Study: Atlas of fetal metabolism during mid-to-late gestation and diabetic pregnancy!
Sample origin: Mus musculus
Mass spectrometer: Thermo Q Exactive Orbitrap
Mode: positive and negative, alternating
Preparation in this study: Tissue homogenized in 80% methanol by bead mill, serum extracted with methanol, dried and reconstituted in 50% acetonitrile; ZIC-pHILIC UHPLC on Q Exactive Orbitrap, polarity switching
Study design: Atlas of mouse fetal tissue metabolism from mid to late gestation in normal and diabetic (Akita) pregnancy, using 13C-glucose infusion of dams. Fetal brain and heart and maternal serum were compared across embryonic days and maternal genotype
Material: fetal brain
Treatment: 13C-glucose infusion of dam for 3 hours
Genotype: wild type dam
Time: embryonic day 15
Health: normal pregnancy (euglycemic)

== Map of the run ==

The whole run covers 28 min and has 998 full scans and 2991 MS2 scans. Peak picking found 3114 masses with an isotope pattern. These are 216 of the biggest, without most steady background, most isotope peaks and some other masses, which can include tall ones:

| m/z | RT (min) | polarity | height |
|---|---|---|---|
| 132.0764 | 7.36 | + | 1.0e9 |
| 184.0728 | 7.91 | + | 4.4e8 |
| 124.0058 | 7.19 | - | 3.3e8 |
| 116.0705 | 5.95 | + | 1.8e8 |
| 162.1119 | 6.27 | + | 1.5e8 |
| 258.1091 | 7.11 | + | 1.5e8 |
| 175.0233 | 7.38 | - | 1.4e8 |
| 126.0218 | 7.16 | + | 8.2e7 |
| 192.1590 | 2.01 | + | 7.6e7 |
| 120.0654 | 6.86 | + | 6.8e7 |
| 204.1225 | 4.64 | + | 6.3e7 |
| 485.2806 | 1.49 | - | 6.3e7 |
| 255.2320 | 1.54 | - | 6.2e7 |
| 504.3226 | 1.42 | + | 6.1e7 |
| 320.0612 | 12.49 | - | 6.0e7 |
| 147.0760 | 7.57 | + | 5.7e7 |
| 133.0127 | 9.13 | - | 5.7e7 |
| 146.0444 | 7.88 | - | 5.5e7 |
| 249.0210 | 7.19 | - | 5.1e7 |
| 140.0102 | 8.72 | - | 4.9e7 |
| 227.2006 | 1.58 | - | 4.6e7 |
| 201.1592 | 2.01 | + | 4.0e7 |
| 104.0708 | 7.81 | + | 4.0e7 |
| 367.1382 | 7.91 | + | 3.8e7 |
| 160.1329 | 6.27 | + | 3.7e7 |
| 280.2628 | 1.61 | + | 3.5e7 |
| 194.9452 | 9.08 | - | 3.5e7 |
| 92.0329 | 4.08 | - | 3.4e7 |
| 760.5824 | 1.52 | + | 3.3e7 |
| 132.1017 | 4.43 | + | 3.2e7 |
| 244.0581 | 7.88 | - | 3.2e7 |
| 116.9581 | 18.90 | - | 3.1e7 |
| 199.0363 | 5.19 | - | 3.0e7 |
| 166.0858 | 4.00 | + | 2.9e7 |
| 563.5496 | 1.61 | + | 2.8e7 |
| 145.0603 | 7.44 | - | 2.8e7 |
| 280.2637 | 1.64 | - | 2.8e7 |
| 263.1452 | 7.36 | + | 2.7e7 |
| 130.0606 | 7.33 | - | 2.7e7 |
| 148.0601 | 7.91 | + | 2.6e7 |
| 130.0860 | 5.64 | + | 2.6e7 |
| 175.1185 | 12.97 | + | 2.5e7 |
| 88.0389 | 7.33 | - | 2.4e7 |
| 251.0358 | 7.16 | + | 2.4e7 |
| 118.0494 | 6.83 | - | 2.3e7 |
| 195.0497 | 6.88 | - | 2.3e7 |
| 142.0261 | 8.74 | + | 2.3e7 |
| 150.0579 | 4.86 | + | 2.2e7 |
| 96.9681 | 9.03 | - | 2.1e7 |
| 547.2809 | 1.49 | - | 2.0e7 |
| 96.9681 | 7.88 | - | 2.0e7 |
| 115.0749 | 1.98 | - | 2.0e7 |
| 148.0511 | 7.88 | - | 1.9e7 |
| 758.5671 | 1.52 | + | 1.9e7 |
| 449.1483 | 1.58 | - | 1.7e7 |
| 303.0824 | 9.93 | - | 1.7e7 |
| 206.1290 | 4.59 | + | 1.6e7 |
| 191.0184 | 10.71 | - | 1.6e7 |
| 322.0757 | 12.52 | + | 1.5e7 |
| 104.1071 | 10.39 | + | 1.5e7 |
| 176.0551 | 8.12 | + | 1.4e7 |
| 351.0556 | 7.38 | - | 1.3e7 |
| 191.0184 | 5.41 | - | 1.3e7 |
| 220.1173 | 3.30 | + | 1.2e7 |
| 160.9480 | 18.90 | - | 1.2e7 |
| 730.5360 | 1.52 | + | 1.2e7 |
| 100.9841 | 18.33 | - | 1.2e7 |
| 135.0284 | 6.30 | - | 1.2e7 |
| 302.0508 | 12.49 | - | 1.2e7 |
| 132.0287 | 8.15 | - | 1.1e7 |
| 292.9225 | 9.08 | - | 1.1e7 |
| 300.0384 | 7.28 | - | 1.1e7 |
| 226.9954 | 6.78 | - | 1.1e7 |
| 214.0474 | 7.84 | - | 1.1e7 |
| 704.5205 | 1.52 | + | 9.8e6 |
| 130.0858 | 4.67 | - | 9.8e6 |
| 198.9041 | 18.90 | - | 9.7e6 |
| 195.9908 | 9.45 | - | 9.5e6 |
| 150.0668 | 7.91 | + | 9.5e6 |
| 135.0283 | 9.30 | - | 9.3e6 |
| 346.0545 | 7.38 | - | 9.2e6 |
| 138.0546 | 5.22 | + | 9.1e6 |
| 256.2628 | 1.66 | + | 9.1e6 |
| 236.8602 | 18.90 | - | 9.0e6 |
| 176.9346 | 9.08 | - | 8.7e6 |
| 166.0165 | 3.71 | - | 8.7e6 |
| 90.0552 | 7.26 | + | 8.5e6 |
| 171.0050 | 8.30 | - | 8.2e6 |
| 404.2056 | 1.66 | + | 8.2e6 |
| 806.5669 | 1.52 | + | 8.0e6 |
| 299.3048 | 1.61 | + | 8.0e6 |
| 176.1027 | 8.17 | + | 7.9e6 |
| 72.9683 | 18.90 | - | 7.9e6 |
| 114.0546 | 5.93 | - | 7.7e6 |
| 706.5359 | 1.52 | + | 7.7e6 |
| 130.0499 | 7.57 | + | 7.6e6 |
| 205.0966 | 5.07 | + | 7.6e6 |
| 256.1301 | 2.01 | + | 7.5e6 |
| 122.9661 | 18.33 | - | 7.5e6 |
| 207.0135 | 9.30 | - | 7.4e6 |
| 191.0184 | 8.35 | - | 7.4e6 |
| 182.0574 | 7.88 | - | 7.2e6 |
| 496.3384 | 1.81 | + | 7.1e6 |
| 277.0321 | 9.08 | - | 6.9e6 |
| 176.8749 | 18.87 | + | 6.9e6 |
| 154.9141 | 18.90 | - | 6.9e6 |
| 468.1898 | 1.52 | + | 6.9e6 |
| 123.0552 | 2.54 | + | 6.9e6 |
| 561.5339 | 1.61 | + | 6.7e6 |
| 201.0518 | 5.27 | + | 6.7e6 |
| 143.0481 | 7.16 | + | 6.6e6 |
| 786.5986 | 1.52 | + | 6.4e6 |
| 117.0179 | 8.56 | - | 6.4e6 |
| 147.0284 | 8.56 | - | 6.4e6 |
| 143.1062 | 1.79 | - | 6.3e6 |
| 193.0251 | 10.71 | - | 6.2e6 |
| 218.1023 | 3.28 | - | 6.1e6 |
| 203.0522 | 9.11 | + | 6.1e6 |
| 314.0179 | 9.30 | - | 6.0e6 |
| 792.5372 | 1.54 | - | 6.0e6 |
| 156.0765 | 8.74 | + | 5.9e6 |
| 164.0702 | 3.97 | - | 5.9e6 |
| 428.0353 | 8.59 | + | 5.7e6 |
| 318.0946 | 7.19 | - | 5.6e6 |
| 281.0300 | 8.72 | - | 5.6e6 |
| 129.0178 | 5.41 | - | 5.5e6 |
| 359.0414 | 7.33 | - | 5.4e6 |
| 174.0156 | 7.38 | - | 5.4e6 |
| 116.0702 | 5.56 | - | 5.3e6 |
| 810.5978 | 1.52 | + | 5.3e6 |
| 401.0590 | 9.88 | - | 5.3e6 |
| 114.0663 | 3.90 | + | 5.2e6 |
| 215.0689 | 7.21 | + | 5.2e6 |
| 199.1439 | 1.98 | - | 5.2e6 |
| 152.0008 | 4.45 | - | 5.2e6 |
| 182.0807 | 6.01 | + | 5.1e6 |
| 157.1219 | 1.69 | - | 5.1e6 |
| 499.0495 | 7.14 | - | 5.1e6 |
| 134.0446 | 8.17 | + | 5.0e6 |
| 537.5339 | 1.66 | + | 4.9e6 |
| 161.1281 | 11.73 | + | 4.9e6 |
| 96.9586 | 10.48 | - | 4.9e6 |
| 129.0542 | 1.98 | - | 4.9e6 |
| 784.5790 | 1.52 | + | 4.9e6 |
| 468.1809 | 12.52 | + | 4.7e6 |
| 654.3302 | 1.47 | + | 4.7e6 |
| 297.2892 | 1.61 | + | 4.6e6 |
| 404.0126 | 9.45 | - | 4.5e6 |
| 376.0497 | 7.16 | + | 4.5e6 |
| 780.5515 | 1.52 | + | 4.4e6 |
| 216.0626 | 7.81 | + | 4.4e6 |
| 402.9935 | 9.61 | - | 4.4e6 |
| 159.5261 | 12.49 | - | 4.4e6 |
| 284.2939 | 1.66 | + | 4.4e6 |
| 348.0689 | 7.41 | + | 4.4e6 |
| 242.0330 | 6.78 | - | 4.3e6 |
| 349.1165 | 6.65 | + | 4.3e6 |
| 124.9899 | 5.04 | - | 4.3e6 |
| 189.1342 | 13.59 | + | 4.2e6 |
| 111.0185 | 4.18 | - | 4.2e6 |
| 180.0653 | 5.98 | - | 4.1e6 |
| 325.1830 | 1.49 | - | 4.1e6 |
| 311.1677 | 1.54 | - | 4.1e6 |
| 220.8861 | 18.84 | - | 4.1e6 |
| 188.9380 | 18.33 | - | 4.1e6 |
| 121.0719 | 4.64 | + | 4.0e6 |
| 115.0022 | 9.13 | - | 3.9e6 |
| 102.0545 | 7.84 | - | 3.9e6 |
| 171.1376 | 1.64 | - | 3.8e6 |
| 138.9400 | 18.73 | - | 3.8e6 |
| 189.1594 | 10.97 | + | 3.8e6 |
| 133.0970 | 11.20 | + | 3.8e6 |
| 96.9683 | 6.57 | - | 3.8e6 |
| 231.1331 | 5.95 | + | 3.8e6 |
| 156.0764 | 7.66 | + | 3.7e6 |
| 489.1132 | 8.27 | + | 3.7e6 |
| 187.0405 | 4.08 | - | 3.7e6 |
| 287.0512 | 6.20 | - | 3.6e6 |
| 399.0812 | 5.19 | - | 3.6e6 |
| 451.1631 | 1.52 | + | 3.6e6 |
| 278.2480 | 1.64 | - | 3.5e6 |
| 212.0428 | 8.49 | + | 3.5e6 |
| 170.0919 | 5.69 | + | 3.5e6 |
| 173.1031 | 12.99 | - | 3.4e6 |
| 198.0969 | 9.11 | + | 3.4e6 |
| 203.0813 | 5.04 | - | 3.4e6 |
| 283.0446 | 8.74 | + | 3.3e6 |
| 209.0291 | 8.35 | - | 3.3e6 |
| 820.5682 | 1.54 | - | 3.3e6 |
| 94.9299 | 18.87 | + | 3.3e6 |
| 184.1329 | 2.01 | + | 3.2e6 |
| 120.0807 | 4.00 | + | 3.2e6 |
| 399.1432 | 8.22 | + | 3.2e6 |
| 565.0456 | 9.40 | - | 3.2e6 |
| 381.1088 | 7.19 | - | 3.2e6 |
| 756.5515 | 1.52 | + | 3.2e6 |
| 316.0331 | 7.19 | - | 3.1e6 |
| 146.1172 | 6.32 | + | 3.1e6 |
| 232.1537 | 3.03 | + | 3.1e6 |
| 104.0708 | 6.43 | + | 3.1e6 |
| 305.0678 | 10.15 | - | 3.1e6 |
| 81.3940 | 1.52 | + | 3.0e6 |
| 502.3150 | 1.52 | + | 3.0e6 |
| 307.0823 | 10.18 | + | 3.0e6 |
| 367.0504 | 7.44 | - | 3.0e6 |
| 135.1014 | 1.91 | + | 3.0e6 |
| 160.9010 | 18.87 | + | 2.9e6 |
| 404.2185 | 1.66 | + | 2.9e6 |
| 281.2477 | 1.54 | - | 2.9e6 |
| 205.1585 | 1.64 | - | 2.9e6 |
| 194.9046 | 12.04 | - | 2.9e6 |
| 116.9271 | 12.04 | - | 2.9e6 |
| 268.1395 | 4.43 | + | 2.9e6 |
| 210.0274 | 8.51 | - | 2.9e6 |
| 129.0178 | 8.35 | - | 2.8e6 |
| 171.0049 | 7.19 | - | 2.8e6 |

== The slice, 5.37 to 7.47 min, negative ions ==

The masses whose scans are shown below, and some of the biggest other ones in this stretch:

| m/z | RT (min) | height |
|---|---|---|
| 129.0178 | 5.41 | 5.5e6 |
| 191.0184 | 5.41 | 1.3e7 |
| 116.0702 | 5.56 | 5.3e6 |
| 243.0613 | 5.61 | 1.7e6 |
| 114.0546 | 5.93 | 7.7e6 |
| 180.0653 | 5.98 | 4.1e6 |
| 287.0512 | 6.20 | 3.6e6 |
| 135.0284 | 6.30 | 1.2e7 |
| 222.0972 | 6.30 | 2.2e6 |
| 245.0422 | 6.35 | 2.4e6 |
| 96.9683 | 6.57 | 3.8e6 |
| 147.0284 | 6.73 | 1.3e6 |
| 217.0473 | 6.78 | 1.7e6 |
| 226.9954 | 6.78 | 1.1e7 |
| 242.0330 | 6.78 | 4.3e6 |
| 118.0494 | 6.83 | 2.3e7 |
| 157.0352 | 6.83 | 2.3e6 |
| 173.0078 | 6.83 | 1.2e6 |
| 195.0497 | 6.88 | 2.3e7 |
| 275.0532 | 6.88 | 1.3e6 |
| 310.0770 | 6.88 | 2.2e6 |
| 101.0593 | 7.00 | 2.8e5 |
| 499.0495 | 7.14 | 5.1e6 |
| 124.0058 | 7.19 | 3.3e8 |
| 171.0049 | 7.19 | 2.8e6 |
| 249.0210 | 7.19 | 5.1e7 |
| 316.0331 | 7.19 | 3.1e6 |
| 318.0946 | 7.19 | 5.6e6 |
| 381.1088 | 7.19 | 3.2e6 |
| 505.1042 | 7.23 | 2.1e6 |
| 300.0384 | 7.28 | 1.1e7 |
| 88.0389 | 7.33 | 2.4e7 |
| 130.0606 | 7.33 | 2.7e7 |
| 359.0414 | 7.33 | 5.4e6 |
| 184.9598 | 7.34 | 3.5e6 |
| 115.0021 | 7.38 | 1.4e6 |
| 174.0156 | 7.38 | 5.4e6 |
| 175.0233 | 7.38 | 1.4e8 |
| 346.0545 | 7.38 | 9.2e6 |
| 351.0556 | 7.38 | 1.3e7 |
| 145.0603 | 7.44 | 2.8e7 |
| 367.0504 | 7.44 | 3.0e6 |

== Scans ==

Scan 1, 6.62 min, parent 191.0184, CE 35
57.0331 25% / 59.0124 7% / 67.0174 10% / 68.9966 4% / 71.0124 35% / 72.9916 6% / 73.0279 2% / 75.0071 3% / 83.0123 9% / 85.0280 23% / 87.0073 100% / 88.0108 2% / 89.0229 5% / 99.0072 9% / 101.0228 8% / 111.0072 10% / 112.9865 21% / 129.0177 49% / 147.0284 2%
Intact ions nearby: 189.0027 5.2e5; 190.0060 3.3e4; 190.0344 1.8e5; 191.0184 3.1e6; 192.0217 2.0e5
The ion is C6H7O7-. Some main peaks are unassigned, so the spectrum may be mixed.

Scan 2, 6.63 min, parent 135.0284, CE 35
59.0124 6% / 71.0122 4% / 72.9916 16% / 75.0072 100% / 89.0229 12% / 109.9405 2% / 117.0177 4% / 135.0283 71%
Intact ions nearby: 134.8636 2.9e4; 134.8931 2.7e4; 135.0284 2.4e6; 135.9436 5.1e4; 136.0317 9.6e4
Mass differences fit CH2O2 to 89.0229, C2H4O2 to 75.0072.

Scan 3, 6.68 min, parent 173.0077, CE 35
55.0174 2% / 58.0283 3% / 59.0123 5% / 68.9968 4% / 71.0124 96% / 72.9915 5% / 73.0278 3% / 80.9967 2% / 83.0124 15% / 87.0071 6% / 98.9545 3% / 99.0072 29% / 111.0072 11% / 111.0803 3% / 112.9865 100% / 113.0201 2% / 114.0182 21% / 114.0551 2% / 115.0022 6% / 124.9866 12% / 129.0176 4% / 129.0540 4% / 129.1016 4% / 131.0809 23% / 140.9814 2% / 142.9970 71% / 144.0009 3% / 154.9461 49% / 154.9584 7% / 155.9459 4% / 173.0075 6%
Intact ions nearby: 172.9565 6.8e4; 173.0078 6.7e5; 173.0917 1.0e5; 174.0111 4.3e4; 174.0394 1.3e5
The ion is C6H5O6-. A better scan would help confirm this. Some main peaks are unassigned, so the spectrum may be mixed.

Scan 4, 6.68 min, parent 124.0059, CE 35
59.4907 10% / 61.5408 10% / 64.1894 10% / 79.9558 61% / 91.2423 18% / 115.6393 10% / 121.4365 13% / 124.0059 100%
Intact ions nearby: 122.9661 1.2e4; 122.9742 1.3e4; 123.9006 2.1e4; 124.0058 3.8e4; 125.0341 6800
Likely inorganic or metal-containing ion. A better scan would help confirm this. The spectrum may be mixed.

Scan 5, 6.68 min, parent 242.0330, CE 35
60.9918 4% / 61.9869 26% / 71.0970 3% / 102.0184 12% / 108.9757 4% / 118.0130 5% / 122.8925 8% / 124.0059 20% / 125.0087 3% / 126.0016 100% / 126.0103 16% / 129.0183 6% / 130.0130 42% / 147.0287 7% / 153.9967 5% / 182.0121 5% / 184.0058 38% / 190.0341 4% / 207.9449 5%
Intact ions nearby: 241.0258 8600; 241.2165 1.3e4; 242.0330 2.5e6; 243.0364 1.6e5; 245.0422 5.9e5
Likely iron adduct ion: FeC6H15N2O3Na-.

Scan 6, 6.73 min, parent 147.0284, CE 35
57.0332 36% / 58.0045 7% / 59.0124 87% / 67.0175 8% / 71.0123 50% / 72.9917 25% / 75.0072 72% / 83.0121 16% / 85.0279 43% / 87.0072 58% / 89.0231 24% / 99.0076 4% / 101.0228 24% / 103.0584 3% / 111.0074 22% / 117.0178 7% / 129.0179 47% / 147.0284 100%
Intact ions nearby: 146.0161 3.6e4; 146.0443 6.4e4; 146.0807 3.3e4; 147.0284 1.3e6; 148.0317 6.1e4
Mass differences fit H2O to 129.0179, 2 H2O to 111.0074, CH2O2 to 101.0228, C2H4O2 to 87.0072.

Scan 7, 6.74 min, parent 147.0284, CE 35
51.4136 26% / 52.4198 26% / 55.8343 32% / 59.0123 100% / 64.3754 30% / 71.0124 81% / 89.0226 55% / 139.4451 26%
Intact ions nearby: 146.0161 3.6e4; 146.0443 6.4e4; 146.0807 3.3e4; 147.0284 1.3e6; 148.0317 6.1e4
Ion formula probably C5H7O5-. Some main peaks are unassigned, so the spectrum may be mixed.

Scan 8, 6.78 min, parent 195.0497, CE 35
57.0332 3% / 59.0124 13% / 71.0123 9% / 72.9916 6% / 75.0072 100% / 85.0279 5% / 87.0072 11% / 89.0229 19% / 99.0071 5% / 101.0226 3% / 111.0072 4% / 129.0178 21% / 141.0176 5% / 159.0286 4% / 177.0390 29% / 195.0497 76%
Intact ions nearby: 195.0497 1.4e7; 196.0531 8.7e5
The ion is C6H11O7-. A better scan would help confirm this. Some main peaks are unassigned, so the spectrum may be mixed.

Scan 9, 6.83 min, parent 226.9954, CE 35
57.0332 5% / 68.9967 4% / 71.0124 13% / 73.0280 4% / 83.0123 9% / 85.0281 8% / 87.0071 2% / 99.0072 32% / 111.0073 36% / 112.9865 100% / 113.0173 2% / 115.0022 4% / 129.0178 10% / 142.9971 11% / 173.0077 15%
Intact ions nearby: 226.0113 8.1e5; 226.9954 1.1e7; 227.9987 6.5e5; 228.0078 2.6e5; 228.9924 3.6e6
Ion formula probably C6H8ClO7-. Another ion of the same compound would help confirm this.

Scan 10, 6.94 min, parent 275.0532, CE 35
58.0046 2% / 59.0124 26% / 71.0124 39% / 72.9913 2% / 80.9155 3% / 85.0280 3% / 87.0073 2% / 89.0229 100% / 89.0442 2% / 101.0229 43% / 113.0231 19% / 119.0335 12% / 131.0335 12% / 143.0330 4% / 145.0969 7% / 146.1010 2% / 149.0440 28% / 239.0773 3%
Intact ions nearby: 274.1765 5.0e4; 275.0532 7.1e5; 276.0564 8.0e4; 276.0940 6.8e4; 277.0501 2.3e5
Ion formula probably C8H16ClO8-. Some main peaks are unassigned, so the spectrum may be mixed.

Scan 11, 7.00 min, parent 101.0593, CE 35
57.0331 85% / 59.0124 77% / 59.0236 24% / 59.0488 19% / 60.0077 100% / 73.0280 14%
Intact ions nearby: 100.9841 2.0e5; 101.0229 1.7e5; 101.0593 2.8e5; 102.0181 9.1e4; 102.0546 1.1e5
Mass differences fit C3H6 to 59.0124. The spectrum may be mixed.

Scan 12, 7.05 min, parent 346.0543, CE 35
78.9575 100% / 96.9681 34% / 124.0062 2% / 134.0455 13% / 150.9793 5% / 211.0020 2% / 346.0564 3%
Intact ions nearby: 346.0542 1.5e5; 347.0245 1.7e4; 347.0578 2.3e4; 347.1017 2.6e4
Ion formula probably C10H13N5O7P-. A better scan would help confirm this. Some main peaks are unassigned, so the spectrum may be mixed.

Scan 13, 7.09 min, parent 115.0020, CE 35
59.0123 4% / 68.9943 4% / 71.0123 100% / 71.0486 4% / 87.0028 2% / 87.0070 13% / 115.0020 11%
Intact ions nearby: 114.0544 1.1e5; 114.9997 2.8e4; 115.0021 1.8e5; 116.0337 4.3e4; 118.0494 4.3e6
Mass differences fit CO to 87.0070, CO2 to 71.0123.

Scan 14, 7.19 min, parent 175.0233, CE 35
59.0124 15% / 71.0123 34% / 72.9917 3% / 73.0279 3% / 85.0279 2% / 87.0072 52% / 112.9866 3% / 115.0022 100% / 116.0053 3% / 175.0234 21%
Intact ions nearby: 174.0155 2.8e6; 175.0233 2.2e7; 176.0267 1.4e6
Ion formula probably C6H7O6-. Another ion of the same compound would help confirm this. Some main peaks are unassigned, so the spectrum may be mixed.

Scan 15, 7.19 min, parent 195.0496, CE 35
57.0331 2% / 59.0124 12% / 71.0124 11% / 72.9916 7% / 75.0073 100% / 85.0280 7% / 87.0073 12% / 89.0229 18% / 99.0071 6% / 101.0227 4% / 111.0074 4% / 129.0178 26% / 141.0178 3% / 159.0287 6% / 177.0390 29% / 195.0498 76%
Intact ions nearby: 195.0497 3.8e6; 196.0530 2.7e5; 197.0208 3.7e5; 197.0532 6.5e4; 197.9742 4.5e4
The ion is C6H11O7-. A better scan would help confirm this.

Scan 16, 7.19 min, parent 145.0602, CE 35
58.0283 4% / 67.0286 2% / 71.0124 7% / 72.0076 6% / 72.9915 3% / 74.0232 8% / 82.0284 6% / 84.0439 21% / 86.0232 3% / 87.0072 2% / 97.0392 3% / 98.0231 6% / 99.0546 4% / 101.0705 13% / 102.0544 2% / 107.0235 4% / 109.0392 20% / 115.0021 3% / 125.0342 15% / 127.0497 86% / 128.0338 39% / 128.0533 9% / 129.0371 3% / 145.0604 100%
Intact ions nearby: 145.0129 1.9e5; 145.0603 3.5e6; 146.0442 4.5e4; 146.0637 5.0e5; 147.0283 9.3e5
Mass differences fit NH3 to 128.0338, H2O to 127.0497, 2 H2O to 109.0392, CO2 to 101.0705.

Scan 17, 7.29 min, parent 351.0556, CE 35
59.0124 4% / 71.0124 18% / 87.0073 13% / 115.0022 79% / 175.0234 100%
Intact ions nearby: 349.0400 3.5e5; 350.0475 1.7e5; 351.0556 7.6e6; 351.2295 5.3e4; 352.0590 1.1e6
The ion is C12H15O12-.

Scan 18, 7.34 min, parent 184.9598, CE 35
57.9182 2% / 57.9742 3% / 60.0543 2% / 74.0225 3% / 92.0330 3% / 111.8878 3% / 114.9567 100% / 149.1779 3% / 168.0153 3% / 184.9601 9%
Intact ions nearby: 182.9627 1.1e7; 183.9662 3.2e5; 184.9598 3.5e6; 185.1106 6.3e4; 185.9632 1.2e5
Likely inorganic or metal-containing ion.

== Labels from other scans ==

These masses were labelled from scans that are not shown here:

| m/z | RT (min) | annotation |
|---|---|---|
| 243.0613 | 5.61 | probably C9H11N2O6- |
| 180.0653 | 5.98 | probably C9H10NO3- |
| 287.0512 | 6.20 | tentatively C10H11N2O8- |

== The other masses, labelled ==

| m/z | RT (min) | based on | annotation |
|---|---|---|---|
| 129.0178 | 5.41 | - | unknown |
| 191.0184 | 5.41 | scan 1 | probably C6H7O7- (the spectrum may be mixed) |
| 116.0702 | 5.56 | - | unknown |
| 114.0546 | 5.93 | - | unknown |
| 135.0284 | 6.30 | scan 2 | unknown |
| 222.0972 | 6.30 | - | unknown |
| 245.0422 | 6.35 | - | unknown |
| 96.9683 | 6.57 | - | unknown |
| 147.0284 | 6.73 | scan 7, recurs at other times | tentatively C5H7O5- (the spectrum may be mixed) (perhaps background, or a peak's tail) |
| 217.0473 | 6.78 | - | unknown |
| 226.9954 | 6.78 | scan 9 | tentatively C6H8ClO7- |
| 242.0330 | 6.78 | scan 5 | probably an iron adduct ion |
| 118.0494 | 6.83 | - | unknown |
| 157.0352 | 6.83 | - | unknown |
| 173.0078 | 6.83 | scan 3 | probably C6H5O6- (the spectrum may be mixed) |
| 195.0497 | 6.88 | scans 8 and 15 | probably C6H11O7- (the spectrum may be mixed) |
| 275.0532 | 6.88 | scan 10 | tentatively C8H16ClO8- (the spectrum may be mixed) |
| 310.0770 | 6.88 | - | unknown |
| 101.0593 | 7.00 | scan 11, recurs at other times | unknown (perhaps background, or a peak's tail) |
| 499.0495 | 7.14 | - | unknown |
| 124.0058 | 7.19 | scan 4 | probably an inorganic or metal-containing ion |
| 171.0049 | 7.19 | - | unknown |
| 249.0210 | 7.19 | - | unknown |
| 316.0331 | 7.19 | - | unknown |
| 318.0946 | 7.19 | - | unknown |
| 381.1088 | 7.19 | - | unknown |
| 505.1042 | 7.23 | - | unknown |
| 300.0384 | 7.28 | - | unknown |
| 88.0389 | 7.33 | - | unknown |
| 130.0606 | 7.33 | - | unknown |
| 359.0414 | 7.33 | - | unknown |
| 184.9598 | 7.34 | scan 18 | probably an inorganic or metal-containing ion |
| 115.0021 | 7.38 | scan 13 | unknown |
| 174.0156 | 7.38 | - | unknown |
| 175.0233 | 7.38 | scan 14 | tentatively C6H7O6- (the spectrum may be mixed) |
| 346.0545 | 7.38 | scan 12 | tentatively C10H13N5O7P- (the spectrum may be mixed) |
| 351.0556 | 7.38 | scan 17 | probably C12H15O12- |
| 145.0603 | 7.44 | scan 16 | unknown |
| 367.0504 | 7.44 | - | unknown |